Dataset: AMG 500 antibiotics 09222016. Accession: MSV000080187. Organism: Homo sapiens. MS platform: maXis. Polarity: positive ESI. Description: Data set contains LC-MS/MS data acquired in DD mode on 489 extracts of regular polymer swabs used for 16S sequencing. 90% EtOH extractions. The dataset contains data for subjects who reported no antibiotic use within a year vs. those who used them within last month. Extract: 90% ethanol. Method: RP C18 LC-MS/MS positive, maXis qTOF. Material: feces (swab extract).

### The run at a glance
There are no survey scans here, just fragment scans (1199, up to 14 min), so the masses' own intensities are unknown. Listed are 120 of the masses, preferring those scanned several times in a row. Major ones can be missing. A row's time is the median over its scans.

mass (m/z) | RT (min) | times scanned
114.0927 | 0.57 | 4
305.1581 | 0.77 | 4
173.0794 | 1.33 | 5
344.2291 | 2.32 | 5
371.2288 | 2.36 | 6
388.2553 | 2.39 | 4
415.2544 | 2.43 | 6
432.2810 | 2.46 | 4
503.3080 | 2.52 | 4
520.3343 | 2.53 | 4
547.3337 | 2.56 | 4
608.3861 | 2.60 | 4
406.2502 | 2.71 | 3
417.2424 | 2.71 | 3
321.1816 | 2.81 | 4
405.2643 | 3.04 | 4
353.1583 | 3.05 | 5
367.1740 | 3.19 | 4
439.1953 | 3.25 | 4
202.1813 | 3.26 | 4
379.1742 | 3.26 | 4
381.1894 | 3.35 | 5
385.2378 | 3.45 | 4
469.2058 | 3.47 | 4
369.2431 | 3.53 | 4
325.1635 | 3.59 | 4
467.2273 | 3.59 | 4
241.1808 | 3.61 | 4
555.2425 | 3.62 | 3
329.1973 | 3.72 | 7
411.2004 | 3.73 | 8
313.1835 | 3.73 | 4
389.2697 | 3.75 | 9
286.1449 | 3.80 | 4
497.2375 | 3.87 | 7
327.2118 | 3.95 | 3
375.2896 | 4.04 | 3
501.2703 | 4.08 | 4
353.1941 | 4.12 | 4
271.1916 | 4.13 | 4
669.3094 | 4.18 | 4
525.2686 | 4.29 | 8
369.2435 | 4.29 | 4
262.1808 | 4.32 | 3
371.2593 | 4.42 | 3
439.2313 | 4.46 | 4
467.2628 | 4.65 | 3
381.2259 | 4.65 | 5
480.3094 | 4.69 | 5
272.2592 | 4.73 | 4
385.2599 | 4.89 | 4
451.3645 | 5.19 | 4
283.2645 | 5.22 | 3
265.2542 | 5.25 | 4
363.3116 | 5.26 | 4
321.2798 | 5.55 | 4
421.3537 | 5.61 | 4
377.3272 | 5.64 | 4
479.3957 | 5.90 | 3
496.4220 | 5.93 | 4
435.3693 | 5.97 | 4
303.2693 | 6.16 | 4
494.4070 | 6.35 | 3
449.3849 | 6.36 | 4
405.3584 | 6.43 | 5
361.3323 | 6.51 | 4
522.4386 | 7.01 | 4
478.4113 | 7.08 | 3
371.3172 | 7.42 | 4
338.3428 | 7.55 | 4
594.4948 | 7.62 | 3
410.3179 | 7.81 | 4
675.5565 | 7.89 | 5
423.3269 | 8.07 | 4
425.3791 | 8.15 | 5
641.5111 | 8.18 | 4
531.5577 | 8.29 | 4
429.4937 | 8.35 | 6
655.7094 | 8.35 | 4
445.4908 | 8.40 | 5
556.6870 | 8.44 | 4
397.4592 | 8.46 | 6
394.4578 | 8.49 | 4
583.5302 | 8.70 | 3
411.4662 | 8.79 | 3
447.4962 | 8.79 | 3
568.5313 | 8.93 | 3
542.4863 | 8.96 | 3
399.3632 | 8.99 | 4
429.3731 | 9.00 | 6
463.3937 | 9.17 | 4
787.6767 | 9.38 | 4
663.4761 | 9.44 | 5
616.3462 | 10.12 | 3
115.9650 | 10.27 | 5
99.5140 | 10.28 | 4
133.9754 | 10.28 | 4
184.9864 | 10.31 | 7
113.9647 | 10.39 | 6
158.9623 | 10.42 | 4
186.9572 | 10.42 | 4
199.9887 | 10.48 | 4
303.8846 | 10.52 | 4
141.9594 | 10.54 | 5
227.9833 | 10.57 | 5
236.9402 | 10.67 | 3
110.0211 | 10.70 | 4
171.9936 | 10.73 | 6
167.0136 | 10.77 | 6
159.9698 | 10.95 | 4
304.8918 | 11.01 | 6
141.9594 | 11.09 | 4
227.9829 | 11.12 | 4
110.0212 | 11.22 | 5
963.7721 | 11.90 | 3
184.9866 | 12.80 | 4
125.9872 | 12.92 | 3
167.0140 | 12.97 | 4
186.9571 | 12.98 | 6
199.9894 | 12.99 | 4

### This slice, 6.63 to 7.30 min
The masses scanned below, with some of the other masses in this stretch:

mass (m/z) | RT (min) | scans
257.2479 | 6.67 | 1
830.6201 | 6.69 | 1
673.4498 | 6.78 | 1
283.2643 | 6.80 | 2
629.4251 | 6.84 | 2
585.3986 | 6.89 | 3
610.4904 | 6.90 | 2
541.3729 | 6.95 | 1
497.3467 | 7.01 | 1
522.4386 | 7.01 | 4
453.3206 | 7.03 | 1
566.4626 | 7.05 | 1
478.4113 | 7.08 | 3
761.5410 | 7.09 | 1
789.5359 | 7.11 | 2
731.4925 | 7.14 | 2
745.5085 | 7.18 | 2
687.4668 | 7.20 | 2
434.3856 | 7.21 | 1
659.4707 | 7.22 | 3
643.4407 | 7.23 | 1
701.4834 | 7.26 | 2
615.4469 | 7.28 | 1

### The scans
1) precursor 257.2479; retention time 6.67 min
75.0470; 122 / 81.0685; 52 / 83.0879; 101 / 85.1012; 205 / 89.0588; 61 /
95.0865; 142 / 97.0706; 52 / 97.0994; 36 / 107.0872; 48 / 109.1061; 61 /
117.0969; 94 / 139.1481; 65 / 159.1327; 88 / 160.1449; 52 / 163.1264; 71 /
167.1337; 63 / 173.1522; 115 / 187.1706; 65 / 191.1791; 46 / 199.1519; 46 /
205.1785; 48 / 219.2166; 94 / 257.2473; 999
C16H33O2+; most likely C16H32O2 as [M+H]+. No structure assigned.

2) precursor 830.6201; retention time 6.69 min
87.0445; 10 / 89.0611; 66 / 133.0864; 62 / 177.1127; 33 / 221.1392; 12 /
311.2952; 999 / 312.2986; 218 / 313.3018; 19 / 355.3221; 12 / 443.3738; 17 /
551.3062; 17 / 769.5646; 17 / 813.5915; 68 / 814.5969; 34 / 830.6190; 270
Tentatively CCCCCCCCCCCCCCCCCC(=O)OCCOCCOCCOCCOCCOCCOCCOCCOCCOCCOCCOCCO or a related isomer (C42H84O14, [M+NH4]+). Confidence 0.50. Class: Fatty Acyls.
Peak assignments: 133.0864 = C6H13O3+; 311.2952 = C20H39O2+; 813.5915 = C42H85O14+ loss of NH3; 830.6190 = C42H88NO14+ precursor

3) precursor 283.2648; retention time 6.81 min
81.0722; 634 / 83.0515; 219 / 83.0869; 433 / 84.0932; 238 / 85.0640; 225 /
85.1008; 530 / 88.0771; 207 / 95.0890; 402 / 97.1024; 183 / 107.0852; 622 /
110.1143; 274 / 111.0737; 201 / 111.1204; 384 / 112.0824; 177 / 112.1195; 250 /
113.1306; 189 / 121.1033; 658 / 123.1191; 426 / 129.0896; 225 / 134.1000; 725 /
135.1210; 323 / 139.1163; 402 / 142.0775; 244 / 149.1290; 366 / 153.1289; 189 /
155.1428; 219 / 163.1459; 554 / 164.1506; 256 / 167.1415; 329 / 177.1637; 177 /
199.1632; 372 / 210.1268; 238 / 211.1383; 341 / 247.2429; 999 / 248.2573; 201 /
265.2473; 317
Tentative composition C18H35O2+. Some main peaks are unassigned, so the spectrum may be mixed.

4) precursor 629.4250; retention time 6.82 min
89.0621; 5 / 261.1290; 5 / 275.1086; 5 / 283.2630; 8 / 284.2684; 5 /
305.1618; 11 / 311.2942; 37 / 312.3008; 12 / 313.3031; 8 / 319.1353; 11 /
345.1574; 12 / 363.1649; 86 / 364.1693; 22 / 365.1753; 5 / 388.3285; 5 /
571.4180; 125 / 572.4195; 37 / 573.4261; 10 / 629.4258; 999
C32H62NaO10+; most likely C32H62O10 as [M+Na]+. No structure assigned. Confidence 0.94. Class: Carboxylic acids and derivatives.
Peak assignments: 261.1290 = C10H22NaO6+; 275.1086 = C10H20NaO7+; 283.2630 = C18H35O2+; 311.2942 = C20H39O2+; 319.1353 = C12H24NaO8+; 363.1649 = C16H27O9+; 629.4258 = C32H62NaO10+ precursor
Ranked candidates for C32H62O10 [M+Na]+: CCCCCCCCCCCCCCCCCC(=O)OCCOCCOCCOCCOCCOCCOCC(=O)O, p=0.51; none of these, p=0.49

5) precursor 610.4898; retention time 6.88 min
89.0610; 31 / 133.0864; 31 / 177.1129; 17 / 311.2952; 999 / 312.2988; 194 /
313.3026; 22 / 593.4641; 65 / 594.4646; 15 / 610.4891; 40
Tentatively CCCCCCCCCCCCCCCCCC(=O)OCCOCCOCCOCCOCCOCCOCCO or a related isomer (C32H64O9, [M+NH4]+). Confidence 0.58. Class: Fatty Acyls.
Peak assignments: 311.2952 = C20H39O2+; 593.4641 = C32H65O9+ loss of NH3; 610.4891 = C32H68NO9+ precursor

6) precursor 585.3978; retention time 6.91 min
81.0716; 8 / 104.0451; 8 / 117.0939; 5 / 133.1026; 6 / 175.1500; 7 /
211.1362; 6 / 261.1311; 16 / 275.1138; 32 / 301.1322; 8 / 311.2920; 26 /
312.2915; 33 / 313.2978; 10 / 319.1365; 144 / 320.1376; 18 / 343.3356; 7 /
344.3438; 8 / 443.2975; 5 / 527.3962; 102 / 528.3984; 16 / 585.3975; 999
Tentatively CCCCCCCCCCCCCCCCCC(=O)OCCOCCOCCOCCOCCOCC(=O)O or a related isomer (C30H58O9, [M+Na]+). Confidence 0.70. Class: Carboxylic acids and derivatives.
Peak assignments: 261.1311 = C10H22NaO6+; 275.1138 = C12H19O7+; 527.3962 = C30H55O7+; 585.3975 = C30H58NaO9+ precursor

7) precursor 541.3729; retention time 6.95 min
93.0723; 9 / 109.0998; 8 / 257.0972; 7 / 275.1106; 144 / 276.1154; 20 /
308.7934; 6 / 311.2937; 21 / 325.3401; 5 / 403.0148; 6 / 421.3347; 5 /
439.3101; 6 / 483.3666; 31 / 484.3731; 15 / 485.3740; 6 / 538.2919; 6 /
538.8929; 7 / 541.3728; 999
Likely CCCCCCCCCCCCCCCCCC(=O)OCCOCCOCCOCCOCC(=O)O or a close isomer (C28H54O8, [M+Na]+). Confidence 0.73. Class: Carboxylic acids and derivatives.
Peak assignments: 311.2937 = C20H39O2+; 541.3728 = C28H54NaO8+ precursor

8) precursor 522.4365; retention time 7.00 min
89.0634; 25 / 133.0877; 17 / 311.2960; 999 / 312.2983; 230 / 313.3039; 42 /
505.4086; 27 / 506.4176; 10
Composition C28H60NO7+; not identified further. Some main peaks are unassigned, so the spectrum may be mixed.

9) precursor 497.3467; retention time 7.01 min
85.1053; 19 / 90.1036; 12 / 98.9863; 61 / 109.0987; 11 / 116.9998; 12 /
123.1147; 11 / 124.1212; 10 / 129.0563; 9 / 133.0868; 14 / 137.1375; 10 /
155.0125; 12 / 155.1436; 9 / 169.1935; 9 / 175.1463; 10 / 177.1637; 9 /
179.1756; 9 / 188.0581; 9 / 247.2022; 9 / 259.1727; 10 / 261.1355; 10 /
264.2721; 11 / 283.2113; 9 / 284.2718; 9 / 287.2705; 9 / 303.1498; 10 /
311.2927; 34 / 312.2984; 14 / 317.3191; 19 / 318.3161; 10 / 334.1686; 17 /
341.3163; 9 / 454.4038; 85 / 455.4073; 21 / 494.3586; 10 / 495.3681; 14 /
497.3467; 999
Fragments with one fitting formula: 155.1436 C10H19O+, 133.0868 C6H13O3+. Commonly read as 133.0868 (polyethylene glycol unit), though other structures fit.

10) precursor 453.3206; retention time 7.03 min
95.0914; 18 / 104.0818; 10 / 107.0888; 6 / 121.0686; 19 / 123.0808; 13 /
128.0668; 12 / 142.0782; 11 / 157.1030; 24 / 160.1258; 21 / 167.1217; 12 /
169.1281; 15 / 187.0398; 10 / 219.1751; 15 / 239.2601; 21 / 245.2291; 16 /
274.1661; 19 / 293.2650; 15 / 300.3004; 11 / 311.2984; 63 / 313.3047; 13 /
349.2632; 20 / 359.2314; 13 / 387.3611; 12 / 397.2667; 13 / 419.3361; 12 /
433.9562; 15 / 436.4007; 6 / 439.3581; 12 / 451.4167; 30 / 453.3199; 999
Fragments with one fitting formula: 123.0808 C8H11O+, 104.0818 C3H10N3O+.

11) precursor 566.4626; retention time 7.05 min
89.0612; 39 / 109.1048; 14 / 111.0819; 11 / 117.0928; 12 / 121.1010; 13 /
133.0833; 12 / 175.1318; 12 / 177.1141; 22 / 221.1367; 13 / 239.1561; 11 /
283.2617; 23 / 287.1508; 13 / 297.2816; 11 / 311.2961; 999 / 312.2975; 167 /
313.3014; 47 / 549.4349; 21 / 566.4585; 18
Likely CCCCCCCCCCCCCCCCCC(=O)OCCOCCOCCOCCOCCOCCO or a close isomer (C30H60O8, [M+NH4]+). Confidence 0.71. Class: Fatty Acyls.
Peak assignments: 311.2961 = C20H39O2+; 566.4585 = C30H64NO8+ precursor

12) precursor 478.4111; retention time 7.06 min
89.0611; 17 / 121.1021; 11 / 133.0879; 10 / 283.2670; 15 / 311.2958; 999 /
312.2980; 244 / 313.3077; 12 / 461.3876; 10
Composition C26H56NO6+; not identified further. Some main peaks are unassigned, so the spectrum may be mixed.

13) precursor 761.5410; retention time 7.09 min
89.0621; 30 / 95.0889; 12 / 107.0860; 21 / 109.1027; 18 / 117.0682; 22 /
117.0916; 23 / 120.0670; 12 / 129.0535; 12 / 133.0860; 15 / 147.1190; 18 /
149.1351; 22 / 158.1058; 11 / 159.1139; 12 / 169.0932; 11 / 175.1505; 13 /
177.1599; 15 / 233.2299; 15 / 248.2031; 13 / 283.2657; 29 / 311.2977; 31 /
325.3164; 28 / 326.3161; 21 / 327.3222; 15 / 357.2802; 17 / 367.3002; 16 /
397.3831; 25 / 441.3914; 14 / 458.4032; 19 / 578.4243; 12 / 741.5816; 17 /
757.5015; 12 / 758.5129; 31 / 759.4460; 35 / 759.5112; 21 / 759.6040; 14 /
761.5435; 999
Tentative composition C40H78N2O9P+. This scan alone may not settle the call.

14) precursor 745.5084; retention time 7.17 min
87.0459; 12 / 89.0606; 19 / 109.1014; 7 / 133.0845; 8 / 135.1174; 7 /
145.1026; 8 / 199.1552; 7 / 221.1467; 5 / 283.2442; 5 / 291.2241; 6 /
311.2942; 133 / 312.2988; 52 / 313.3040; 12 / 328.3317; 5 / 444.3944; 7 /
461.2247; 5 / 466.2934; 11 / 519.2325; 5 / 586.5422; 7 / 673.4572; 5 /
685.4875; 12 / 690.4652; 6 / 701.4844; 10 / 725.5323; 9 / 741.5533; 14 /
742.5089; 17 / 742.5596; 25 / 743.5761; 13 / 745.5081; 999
Tentatively CCCCCCCCCCCCCCCCCC(=O)OCCOCCOCCOCCOCCOCCOCCOCCOCCOC(C)=O or a related isomer (C38H74O12, [M+Na]+). Confidence 0.61.
Peak assignments: 89.0606 = C4H9O2+; 109.1014 = C8H13+; 135.1174 = C10H15+; 311.2942 = C20H39O2+; 745.5081 = C38H74NaO12+ precursor

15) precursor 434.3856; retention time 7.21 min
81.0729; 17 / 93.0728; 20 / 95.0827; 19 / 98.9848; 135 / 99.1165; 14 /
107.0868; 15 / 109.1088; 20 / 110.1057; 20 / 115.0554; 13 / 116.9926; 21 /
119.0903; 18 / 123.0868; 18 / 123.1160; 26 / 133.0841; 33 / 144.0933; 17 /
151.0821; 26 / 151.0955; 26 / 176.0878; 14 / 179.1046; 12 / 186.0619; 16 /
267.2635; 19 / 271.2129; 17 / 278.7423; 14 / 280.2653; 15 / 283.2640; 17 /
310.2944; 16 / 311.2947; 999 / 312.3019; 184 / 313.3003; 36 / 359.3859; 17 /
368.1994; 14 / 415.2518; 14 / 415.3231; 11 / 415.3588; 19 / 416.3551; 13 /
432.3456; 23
Composition C24H52NO5+; not identified further. Some main peaks are unassigned, so the spectrum may be mixed.

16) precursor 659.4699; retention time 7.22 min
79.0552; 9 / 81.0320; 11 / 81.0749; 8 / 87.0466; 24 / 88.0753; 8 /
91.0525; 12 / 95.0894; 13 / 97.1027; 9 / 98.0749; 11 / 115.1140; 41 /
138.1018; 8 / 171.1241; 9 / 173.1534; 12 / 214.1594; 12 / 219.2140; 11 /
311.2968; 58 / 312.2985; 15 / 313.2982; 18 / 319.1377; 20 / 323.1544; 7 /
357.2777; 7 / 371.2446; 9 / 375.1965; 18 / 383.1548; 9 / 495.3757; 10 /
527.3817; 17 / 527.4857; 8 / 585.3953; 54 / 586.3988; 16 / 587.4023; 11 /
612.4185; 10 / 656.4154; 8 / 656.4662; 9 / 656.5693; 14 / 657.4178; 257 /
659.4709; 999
Tentative composition C34H68NaO10+. This scan alone may not settle the call.

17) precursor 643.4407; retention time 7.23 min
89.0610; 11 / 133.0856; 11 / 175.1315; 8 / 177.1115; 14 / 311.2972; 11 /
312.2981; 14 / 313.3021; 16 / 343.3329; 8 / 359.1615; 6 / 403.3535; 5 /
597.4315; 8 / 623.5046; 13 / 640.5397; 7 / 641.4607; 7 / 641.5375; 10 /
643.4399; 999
Tentative composition C33H64NaO10+. This ion alone may not settle the call.

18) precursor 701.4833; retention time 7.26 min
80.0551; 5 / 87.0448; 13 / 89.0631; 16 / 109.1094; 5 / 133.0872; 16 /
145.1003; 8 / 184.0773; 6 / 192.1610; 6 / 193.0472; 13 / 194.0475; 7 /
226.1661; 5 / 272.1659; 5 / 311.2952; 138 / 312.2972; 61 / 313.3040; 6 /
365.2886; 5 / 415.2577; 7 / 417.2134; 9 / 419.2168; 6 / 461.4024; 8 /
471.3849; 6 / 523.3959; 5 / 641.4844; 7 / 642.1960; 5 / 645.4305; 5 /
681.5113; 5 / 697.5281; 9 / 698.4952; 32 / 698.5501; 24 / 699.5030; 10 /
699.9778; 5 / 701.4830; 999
Likely CCCCCCCCCCCCCCCCCC(=O)OCCOCCOCCOCCOCCOCCOCCOCCOC(C)=O or a close isomer (C36H70O11, [M+Na]+).

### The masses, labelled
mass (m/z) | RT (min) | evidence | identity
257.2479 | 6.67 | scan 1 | probably C16H32O2 [M+H]+
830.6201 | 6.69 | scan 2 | tentatively CCCCCCCCCCCCCCCCCC(=O)OCCOCCOCCOCCOCCOCCOCCOCCOCCOCCOCCOCCO or an isomer, C42H84O14 [M+NH4]+, usually a lab contaminant
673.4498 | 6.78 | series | probably an ethoxylated polymer, one of a series with steps of C2H4O
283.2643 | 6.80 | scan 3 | tentatively C18H35O2+ (the spectrum may be mixed)
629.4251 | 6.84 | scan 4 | probably C32H62O10 [M+Na]+, in a PEG-type series, so probably a contaminant
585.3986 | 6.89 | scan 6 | tentatively CCCCCCCCCCCCCCCCCC(=O)OCCOCCOCCOCCOCCOCC(=O)O or an isomer, C30H58O9 [M+Na]+, usually a lab contaminant
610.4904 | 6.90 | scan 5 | tentatively CCCCCCCCCCCCCCCCCC(=O)OCCOCCOCCOCCOCCOCCOCCO or an isomer, C32H64O9 [M+NH4]+, usually a lab contaminant
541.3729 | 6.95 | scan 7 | likely CCCCCCCCCCCCCCCCCC(=O)OCCOCCOCCOCCOCC(=O)O or an isomer, C28H54O8 [M+Na]+, usually a lab contaminant
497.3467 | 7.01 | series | probably an ethoxylated polymer, one of a series with steps of C2H4O
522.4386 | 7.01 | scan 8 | probably C28H60NO7+ (the spectrum may be mixed), in a PEG-type series, so probably a contaminant
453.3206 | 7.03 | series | probably an ethoxylated polymer, one of a series with steps of C2H4O
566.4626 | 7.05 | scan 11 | likely CCCCCCCCCCCCCCCCCC(=O)OCCOCCOCCOCCOCCOCCO or an isomer, C30H60O8 [M+NH4]+, usually a lab contaminant
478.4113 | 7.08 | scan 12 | probably C26H56NO6+ (the spectrum may be mixed), in a PEG-type series, so probably a contaminant
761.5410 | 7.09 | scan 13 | tentatively C40H78N2O9P+
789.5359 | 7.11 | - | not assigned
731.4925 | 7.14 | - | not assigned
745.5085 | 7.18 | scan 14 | tentatively CCCCCCCCCCCCCCCCCC(=O)OCCOCCOCCOCCOCCOCCOCCOCCOCCOC(C)=O or an isomer, C38H74O12 [M+Na]+, usually a lab contaminant
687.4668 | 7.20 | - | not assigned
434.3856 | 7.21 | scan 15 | probably C24H52NO5+ (the spectrum may be mixed), in a PEG-type series, so probably a contaminant
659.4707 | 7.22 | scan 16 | tentatively C34H68NaO10+
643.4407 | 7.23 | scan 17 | tentatively C33H64NaO10+
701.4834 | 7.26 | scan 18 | likely CCCCCCCCCCCCCCCCCC(=O)OCCOCCOCCOCCOCCOCCOCCOCCOC(C)=O or an isomer, C36H70O11 [M+Na]+, usually a lab contaminant
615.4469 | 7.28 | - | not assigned